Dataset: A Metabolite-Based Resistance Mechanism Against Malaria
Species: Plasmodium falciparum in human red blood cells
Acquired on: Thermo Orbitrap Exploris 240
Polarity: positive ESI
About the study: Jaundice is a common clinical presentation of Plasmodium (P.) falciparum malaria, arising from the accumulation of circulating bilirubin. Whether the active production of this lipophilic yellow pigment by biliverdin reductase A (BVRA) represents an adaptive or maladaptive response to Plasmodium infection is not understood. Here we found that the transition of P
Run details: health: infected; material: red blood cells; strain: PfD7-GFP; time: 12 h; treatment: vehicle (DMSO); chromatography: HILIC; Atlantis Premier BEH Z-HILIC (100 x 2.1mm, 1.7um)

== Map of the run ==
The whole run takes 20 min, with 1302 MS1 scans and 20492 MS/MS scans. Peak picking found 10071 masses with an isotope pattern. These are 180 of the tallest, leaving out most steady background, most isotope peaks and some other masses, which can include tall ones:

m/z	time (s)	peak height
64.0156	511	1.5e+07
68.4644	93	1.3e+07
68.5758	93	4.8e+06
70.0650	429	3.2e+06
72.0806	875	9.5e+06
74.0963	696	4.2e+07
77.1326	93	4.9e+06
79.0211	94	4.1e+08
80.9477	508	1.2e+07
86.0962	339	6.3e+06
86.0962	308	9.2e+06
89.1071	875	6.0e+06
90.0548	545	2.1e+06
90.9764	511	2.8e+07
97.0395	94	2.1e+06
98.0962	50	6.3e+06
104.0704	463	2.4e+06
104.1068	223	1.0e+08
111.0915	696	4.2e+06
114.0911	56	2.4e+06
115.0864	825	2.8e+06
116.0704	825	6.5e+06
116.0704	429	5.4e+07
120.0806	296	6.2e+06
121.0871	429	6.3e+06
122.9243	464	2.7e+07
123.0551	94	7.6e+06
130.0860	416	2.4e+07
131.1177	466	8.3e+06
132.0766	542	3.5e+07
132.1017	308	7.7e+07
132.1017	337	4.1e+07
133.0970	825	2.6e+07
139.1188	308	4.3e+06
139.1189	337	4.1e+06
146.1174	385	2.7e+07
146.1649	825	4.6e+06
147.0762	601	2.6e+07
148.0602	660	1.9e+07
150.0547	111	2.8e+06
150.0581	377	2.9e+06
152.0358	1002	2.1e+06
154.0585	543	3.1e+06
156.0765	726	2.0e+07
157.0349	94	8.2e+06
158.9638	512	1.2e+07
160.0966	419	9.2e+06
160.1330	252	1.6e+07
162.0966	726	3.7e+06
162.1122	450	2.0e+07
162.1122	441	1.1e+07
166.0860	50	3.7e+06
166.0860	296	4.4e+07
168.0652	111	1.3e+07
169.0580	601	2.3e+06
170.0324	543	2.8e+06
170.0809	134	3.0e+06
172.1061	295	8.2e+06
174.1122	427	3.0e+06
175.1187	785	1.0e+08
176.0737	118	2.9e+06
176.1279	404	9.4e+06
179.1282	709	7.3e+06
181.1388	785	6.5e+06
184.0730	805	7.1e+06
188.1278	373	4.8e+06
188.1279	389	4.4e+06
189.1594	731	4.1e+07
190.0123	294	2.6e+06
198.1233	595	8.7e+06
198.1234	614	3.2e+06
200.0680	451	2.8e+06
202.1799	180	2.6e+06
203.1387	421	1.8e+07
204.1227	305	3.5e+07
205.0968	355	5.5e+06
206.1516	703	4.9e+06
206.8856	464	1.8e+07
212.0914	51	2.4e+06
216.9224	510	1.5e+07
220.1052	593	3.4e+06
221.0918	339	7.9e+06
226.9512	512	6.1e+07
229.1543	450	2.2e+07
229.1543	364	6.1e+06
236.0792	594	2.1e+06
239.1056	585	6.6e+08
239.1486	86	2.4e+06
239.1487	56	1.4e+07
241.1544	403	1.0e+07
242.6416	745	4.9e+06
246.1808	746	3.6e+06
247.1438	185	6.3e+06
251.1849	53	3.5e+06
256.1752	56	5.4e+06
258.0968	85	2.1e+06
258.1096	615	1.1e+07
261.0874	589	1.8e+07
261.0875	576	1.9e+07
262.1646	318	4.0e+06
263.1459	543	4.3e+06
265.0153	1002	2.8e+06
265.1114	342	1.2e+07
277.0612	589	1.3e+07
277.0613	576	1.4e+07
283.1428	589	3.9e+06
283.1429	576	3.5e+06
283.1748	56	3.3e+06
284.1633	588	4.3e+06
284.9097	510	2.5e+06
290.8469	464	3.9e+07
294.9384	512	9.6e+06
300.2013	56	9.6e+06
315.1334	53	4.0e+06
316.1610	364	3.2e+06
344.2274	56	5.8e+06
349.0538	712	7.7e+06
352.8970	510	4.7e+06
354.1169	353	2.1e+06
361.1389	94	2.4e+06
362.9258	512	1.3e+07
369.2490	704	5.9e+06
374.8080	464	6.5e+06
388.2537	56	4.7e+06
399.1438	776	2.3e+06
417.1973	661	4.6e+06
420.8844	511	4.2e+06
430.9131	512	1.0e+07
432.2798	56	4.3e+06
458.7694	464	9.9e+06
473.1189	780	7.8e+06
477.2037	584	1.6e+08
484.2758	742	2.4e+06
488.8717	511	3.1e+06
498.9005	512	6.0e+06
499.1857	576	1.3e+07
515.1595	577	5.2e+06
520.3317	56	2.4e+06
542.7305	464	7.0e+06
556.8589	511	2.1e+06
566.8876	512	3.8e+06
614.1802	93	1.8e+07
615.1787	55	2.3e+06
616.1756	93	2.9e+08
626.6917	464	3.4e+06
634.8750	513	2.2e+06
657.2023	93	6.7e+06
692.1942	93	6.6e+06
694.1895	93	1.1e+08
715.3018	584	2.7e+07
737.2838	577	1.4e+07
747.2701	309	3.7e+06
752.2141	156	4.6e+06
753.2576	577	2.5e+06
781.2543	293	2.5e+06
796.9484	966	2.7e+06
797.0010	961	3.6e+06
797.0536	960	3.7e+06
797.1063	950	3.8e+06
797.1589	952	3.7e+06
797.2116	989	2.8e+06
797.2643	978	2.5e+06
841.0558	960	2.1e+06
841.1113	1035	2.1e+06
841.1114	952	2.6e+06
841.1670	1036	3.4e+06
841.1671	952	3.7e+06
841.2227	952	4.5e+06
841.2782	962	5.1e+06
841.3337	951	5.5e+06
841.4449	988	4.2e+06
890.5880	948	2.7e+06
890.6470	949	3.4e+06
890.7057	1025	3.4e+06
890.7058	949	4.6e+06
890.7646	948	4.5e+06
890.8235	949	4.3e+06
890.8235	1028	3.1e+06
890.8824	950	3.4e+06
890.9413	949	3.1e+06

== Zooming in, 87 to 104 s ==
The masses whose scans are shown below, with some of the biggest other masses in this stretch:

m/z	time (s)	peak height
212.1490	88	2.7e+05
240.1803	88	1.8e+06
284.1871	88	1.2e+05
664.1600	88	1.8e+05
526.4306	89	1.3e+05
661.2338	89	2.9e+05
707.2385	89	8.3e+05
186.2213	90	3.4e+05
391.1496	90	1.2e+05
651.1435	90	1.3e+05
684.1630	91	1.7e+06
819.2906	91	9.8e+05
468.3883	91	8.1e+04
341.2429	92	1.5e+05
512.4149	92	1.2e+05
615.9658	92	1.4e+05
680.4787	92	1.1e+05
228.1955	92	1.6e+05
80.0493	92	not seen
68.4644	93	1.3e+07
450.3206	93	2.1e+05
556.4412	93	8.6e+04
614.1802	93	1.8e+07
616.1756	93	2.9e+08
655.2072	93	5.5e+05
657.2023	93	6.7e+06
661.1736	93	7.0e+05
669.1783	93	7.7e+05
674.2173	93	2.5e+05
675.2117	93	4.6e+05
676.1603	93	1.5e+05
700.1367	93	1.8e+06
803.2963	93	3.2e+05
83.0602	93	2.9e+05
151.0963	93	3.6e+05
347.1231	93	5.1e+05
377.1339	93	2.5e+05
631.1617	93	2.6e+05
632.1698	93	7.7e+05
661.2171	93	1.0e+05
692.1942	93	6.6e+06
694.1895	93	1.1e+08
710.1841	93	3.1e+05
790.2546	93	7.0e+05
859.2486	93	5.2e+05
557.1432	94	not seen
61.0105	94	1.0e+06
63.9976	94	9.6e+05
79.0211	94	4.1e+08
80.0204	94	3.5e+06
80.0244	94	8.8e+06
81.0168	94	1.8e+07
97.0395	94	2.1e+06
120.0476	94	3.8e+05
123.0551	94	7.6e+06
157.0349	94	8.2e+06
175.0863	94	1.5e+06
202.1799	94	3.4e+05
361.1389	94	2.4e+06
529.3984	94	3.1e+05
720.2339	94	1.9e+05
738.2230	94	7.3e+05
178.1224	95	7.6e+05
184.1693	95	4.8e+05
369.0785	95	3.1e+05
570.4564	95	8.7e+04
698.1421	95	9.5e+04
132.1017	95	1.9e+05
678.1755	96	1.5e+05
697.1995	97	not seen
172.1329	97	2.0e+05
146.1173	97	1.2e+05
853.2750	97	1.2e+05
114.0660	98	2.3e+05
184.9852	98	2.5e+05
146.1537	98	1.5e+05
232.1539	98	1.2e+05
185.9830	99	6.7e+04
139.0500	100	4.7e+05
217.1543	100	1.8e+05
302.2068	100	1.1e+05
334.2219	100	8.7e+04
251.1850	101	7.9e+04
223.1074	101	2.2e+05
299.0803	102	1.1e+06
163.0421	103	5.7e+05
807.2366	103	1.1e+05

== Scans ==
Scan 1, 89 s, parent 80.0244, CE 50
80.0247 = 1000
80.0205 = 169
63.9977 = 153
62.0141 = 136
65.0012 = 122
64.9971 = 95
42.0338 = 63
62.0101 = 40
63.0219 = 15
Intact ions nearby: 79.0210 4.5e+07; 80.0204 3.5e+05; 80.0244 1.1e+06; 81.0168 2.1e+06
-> Mass differences fit H2O to 62.0141. Composition C2H7OS+; not identified further. The selected precursor is its M+1 isotope peak.

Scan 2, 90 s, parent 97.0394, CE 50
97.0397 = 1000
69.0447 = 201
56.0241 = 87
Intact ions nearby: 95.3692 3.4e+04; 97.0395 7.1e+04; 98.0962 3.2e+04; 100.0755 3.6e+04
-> Mass differences fit CO to 69.0447. C4H5N2O+; most likely C4H4N2O as [M+H]+. No structure assigned. A better scan would help confirm this. Estimated probability 0.82.
Chance of each structure for C4H4N2O [M+H]+: Pyrimidone, Oc1ncccn1 (10%); 3(2H)-Pyridazinone, O=c1cccn[nH]1 (3%); other (87%)

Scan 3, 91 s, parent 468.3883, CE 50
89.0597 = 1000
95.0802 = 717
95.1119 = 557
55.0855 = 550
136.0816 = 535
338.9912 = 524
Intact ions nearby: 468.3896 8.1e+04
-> Best ion formula, uncertain: C24H54NO7+. A better scan would help confirm this. Some main peaks are unassigned, so the spectrum may be mixed.

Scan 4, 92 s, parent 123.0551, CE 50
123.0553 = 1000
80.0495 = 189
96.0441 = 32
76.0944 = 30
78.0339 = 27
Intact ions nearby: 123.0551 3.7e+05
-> Mass differences fit HCN to 96.0441, HNCO to 80.0495, CH3NO to 78.0339. [M+H]+ of C6H6N2O; probably Nicotinamide, NC(=O)c1cccnc1 or a near isomer. Estimated probability 0.72. Likely class: Pyridines and derivatives.
Chance of each structure for C6H6N2O [M+H]+: Nicotinamide, NC(=O)c1cccnc1 (44%); other (56%)

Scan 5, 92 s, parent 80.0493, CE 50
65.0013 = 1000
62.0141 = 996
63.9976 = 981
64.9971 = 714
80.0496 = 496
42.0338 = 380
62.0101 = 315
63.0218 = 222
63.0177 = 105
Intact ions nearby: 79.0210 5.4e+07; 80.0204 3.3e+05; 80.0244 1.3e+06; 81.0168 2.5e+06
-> Mass differences fit NH3 to 63.0218. Best ion formula, uncertain: C5H6N+. May be an in-source fragment.

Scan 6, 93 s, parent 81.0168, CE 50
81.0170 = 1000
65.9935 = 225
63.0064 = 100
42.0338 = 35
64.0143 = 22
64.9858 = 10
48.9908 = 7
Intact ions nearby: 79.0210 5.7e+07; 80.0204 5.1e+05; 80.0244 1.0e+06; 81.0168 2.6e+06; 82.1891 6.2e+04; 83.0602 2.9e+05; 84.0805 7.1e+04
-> Mass differences fit H2O to 63.0064. Low-mass fragments fit 42.0338 C2H4N+. Formula: undetermined. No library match.

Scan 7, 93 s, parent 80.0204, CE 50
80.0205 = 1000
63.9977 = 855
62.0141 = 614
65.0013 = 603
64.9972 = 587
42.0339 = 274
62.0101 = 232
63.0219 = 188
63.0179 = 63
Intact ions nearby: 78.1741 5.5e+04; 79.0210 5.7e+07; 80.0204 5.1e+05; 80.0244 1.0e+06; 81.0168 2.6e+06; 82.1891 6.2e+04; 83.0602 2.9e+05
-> Formula: undetermined. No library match. The spectrum may be mixed.

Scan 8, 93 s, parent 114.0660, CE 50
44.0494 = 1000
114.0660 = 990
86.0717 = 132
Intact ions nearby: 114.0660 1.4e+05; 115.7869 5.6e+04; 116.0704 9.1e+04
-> Mass differences fit CO to 86.0717. Likely Creatinine, CN1CC(=O)NC1=N (C4H7N3O, [M+H]+). Estimated probability 0.85.
Chance of each structure for C4H7N3O [M+H]+: Creatinine, CN1CC(=O)NC1=N (85%); other (15%)

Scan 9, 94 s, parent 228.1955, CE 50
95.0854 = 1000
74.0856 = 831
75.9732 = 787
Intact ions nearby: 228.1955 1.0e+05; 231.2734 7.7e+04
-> Composition C13H26NO2+; not identified further.

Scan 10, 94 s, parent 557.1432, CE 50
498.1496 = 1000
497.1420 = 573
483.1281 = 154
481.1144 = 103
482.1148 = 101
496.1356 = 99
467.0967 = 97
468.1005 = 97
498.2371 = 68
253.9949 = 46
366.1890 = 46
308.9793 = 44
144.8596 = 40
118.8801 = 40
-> Formula: undetermined. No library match.

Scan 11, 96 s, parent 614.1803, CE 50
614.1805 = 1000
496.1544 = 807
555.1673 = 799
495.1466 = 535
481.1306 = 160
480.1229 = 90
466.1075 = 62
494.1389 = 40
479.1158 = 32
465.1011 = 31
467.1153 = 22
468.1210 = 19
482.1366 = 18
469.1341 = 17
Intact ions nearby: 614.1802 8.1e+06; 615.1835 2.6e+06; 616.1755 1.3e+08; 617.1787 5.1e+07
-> Tentatively 5'-Methylthioinosine, CSCC1OC(n2cnc3c(=O)[nH]cnc32)C(O)C1O (C11H14N4O4S, [2M+NH4]+). This ion alone may not settle the call. Estimated probability 0.59.

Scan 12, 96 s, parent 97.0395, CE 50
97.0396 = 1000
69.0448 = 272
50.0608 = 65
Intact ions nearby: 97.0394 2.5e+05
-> Mass differences fit CO to 69.0448. C4H5N2O+; most likely C4H4N2O as [M+H]+. No structure assigned. A better scan would help confirm this. Estimated probability 0.91.
Chance of each structure for C4H4N2O [M+H]+: 1H-imidazole-5-carbaldehyde, O=Cc1cnc[nH]1 (44%); other (56%)

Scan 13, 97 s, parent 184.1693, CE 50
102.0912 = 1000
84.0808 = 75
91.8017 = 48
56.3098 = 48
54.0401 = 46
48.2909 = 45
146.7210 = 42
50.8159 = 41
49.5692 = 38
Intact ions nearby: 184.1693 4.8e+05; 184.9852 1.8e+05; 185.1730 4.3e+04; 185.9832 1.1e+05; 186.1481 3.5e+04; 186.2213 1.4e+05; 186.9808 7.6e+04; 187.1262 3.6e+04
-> C11H22NO+; most likely C11H21NO as [M+H]+. No structure assigned. Estimated probability 0.77.

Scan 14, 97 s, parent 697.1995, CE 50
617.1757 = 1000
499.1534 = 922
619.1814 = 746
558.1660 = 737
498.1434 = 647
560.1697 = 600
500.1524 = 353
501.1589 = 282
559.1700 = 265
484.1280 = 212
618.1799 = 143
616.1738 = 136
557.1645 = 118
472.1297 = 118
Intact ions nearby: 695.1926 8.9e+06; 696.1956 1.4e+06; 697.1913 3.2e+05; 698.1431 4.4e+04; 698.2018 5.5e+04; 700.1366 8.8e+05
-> Ranked ion formulas (unconfirmed): C35H34N2NaO12+ 0.37. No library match.

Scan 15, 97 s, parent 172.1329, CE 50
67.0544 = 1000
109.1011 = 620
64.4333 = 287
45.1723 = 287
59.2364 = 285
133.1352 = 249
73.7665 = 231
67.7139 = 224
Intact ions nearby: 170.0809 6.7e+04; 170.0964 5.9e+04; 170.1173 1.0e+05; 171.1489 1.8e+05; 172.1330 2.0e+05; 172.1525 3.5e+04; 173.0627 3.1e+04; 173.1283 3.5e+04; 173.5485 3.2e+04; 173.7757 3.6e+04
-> Composition C9H18NO2+; not identified further. Estimated probability 0.99.

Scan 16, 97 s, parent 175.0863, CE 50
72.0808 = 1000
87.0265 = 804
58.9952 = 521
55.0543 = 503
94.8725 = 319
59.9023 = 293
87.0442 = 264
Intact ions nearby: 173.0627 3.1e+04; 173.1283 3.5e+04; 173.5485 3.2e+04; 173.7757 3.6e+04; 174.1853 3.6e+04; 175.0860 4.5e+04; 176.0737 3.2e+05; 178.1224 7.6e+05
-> Composition C10H11N2O+; not identified further. A better scan would help confirm this. Some main peaks are unassigned, so the spectrum may be mixed.

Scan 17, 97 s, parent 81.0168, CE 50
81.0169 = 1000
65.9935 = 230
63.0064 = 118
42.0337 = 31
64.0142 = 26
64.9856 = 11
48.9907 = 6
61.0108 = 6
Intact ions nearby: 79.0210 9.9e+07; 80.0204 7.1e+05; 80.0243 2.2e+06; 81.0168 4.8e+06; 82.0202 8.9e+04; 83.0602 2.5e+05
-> Mass differences fit H2O to 63.0064. Low-mass fragments fit 42.0337 C2H4N+. Formula: undetermined. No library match.

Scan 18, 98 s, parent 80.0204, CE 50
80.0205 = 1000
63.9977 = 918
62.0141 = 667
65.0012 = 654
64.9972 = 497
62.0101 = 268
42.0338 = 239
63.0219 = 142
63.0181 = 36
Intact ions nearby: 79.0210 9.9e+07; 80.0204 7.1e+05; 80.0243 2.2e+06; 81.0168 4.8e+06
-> Formula: undetermined. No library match. The spectrum may be mixed.

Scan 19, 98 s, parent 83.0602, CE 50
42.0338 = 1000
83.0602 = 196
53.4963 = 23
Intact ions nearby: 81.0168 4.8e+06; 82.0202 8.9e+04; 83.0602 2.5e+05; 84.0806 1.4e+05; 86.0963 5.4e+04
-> Composition C4H7N2+; not identified further. A better scan would help confirm this. Estimated probability 0.98.

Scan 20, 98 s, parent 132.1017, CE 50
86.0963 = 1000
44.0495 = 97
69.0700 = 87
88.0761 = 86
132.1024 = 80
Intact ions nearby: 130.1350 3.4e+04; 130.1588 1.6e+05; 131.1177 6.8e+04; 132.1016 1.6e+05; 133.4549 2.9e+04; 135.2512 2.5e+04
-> Mass differences fit CH2O2 to 86.0963. [M+H]+ of C6H13NO2; probably Leucine, CC(C)CC(N)C(=O)O or a near isomer. Estimated probability 0.82. Likely class: Carboxylic acids and derivatives.

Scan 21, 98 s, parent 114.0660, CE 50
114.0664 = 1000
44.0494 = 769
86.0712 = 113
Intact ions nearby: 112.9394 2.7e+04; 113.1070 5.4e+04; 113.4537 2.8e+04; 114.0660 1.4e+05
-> Mass differences fit CO to 86.0712. Likely Creatinine, CN1CC(=O)NC1=N (C4H7N3O, [M+H]+). Estimated probability 0.85.
Chance of each structure for C4H7N3O [M+H]+: Creatinine, CN1CC(=O)NC1=N (85%); other (15%)

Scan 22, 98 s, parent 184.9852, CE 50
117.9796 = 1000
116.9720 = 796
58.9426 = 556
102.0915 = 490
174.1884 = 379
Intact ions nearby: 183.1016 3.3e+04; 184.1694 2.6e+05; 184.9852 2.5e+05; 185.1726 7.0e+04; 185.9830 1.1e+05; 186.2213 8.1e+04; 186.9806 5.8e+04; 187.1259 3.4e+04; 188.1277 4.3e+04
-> Reads as inorganic or metal-containing ion. Estimated probability 0.65.

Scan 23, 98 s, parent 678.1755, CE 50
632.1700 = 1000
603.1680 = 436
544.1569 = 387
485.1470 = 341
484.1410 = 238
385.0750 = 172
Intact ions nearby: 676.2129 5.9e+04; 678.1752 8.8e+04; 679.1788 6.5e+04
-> Mass differences fit CH2O2 to 632.1700. Formula: undetermined. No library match.

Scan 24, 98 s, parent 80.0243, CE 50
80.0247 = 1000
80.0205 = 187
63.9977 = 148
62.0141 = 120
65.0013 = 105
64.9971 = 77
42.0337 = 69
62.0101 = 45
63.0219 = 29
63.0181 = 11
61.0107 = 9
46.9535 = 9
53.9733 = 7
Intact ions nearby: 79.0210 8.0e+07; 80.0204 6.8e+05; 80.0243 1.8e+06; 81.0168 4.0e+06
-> Mass differences fit H2O to 62.0141. Composition C2H7OS+; not identified further. The selected precursor is its M+1 isotope peak.

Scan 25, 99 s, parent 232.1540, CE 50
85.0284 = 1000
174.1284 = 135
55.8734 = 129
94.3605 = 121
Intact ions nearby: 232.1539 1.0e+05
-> Composition C11H22NO4+; not identified further. A better scan would help confirm this. Estimated probability 0.97.

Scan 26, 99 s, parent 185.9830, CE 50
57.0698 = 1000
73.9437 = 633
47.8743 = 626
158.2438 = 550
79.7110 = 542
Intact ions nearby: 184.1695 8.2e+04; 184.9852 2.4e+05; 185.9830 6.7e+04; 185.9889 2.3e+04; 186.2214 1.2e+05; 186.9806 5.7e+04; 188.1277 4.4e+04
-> Reads as inorganic or metal-containing ion. A better scan would help confirm this. Estimated probability 0.78. The spectrum may be mixed.

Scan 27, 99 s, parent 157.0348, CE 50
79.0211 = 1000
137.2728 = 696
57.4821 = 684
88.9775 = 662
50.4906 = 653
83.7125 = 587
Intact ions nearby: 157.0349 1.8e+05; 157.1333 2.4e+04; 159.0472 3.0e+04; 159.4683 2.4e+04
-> Composition C4H13O2S2+; not identified further. A better scan would help confirm this. Some main peaks are unassigned, so the spectrum may be mixed.

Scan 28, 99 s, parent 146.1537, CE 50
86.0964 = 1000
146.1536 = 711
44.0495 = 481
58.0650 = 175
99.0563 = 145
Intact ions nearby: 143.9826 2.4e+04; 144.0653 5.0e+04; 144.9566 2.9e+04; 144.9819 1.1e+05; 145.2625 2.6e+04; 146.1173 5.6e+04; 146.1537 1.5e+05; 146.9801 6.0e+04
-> C8H20NO+; most likely C8H19NO as [M+H]+. No structure assigned. Estimated probability 0.85. Likely class: Organonitrogen compounds.

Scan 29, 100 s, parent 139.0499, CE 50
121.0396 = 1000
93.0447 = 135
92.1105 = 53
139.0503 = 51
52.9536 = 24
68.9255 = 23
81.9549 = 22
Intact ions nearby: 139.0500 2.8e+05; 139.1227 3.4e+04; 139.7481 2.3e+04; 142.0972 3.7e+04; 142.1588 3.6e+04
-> Mass differences fit H2O to 121.0396, CH2O2 to 93.0447. Peaks explained: 121.0396 C6H5N2O+, 93.0447 C5H5N2+. Tentatively Urocanic acid, O=C(O)C=Cc1cnc[nH]1 (C6H6N2O2, [M+H]+). Estimated probability 0.53.
Chance of each structure for C6H6N2O2 [M+H]+: Urocanic acid, O=C(O)C=Cc1cnc[nH]1 (53%); 2-aminonicotinic acid, Nc1ncccc1C(=O)O (5%); Nicoxamat, O=C(NO)c1cccnc1 (3%); other (39%)

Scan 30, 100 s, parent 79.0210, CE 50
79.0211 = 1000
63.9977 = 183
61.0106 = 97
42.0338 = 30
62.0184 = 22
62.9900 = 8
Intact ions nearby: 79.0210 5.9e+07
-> Mass differences fit H2O to 61.0106. Likely Dimethyl sulfoxide, C[S+](C)[O-] (C2H6OS, [M+H]+). Estimated probability 0.89.
Chance of each structure for C2H6OS [M+H]+: Dimethyl sulfoxide, C[S+](C)[O-] (89%); other (11%)

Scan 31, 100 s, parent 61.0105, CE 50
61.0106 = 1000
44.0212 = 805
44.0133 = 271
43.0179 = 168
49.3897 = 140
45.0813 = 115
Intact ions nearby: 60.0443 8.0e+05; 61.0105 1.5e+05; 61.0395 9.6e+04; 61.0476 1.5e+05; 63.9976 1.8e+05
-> Elutes with scan 30, which has this ion among its fragments, so it may be a piece broken off in the ion source. Without that clue: Composition C2H5S+; not identified further. This ion alone may not settle the call. The spectrum may be mixed.

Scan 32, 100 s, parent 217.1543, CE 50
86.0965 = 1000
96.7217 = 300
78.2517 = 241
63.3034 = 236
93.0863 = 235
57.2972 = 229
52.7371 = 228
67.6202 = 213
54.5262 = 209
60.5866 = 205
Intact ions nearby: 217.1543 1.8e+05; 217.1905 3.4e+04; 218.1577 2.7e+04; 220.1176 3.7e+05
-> Composition C10H21N2O3+; not identified further. A better scan would help confirm this. Some main peaks are unassigned, so the spectrum may be mixed.

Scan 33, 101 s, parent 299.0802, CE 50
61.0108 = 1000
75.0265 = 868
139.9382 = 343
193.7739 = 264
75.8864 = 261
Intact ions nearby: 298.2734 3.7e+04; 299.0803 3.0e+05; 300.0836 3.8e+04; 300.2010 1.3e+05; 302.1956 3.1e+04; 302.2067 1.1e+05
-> Tentatively 5'-Methylthioinosine, CSCC1OC(n2cnc3c(=O)[nH]cnc32)C(O)C1O (C11H14N4O4S, [M+H]+). Estimated probability 0.65. Likely class: 5'-deoxyribonucleosides.
Chance of each structure for C11H14N4O4S [M+H]+: 5'-Methylthioinosine, CSCC1OC(n2cnc3c(=O)[nH]cnc32)C(O)C1O (65%); other (35%)

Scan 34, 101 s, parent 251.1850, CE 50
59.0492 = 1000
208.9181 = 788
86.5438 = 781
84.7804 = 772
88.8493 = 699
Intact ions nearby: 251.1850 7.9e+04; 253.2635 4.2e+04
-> Composition C12H27O5+; not identified further. A better scan would help confirm this. Some main peaks are unassigned, so the spectrum may be mixed.

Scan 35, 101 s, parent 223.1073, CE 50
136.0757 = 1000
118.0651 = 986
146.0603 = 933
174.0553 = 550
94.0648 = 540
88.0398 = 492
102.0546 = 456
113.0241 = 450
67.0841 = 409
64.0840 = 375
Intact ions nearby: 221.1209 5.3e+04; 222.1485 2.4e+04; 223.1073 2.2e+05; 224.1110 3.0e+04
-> C11H15N2O3+; most likely C11H14N2O3 as [M+H]+. No structure assigned. Estimated probability 0.93. Likely class: Organooxygen compounds.
Chance of each structure for C11H14N2O3 [M+H]+: methyl 2-amino-4-(2-aminophenyl)-4-oxobutanoate, COC(=O)C(N)CC(=O)c1ccccc1N (in silico) (22%); other (78%)

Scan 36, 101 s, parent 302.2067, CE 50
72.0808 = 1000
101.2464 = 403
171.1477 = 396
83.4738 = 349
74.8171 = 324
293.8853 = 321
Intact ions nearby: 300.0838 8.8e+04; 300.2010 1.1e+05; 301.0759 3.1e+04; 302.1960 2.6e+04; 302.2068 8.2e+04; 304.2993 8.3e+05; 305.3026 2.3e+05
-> Best ion formula, uncertain: C14H28N3O4+.

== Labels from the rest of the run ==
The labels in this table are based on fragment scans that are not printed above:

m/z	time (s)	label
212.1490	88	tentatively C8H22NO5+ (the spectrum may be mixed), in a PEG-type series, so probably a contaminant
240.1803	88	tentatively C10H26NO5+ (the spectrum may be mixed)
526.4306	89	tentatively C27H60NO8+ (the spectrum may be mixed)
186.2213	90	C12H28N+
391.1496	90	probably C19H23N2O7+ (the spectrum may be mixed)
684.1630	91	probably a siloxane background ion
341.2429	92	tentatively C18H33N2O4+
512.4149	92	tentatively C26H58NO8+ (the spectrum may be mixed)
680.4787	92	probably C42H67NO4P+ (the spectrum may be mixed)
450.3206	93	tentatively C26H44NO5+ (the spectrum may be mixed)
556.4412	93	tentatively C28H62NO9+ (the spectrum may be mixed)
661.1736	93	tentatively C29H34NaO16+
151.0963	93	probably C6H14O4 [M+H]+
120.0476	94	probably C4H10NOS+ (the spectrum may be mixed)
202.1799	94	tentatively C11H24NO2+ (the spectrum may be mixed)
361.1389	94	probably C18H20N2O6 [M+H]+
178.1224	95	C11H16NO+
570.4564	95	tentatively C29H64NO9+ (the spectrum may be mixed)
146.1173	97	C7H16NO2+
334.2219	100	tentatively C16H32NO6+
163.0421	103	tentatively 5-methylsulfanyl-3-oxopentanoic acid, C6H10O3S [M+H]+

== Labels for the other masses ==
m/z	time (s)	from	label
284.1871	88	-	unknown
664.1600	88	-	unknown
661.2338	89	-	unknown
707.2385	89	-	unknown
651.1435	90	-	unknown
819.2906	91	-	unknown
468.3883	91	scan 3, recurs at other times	tentatively C24H54NO7+ (the spectrum may be mixed) (perhaps background, or a peak's tail)
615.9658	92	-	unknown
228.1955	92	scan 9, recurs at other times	probably C13H26NO2+ (perhaps background, or a peak's tail)
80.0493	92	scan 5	tentatively C5H6N+ (not in the survey scan, so doubtful)
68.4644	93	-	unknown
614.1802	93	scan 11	tentatively 5'-Methylthioinosine, C11H14N4O4S [2M+NH4]+
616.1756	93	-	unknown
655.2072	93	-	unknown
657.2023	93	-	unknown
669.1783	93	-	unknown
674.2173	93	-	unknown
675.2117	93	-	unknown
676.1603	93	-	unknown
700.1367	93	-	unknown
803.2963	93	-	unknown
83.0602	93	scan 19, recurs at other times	probably C4H7N2+ (perhaps background, or a peak's tail)
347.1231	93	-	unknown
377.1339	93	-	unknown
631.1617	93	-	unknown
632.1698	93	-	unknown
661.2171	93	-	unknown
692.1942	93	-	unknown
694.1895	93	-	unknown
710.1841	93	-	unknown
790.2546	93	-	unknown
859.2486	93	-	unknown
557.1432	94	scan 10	unknown
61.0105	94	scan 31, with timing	C2H5S+, probably an in-source fragment of the molecule that gives 79.0211 (likely Dimethyl sulfoxide), usually a lab contaminant
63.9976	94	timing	probably an in-source fragment of the molecule that gives 79.0211 (likely Dimethyl sulfoxide), usually a lab contaminant
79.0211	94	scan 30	likely Dimethyl sulfoxide, C2H6OS [M+H]+, usually a lab contaminant
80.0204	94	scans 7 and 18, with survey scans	probably an isotope peak of 79.0211
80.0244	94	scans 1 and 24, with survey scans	probably an isotope peak of 79.0211
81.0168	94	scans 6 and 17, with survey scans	probably an isotope peak of 79.0211
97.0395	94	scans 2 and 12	probably C4H4N2O [M+H]+
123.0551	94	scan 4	likely Nicotinamide or an isomer, C6H6N2O [M+H]+
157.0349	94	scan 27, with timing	probably [2M+H]+ of the molecule that gives 79.0211 (likely Dimethyl sulfoxide), usually a lab contaminant
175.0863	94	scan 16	probably C10H11N2O+ (the spectrum may be mixed)
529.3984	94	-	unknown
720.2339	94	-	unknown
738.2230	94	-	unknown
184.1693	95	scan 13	probably C11H21NO [M+H]+
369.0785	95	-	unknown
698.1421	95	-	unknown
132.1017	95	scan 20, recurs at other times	likely Leucine or an isomer, C6H13NO2 [M+H]+ (perhaps background, or a peak's tail)
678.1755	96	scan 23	unknown
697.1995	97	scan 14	unknown
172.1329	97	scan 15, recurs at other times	C9H18NO2+ (perhaps background, or a peak's tail)
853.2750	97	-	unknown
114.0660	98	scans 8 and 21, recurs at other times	likely Creatinine, C4H7N3O [M+H]+ (perhaps background, or a peak's tail)
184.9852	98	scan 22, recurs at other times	probably an inorganic or metal-containing ion (perhaps background, or a peak's tail)
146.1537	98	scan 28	probably C8H19NO [M+H]+
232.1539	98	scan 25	probably C11H22NO4+
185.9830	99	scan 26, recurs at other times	probably an inorganic or metal-containing ion (perhaps background, or a peak's tail)
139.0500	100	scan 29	tentatively Urocanic acid, C6H6N2O2 [M+H]+
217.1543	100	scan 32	probably C10H21N2O3+ (the spectrum may be mixed)
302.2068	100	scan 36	tentatively C14H28N3O4+
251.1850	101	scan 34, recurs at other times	probably C12H27O5+ (the spectrum may be mixed) (perhaps background, or a peak's tail)
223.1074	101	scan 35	probably C11H14N2O3 [M+H]+
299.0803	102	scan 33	tentatively 5'-Methylthioinosine, C11H14N4O4S [M+H]+
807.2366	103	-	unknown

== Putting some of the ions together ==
- At 94 s, 4 masses probably come from one molecule, likely Dimethyl sulfoxide (C2H6OS), usually a lab contaminant: 79.0211 [M+H]+, 157.0349 [2M+H]+, 61.0105 fragment and 63.9976 fragment.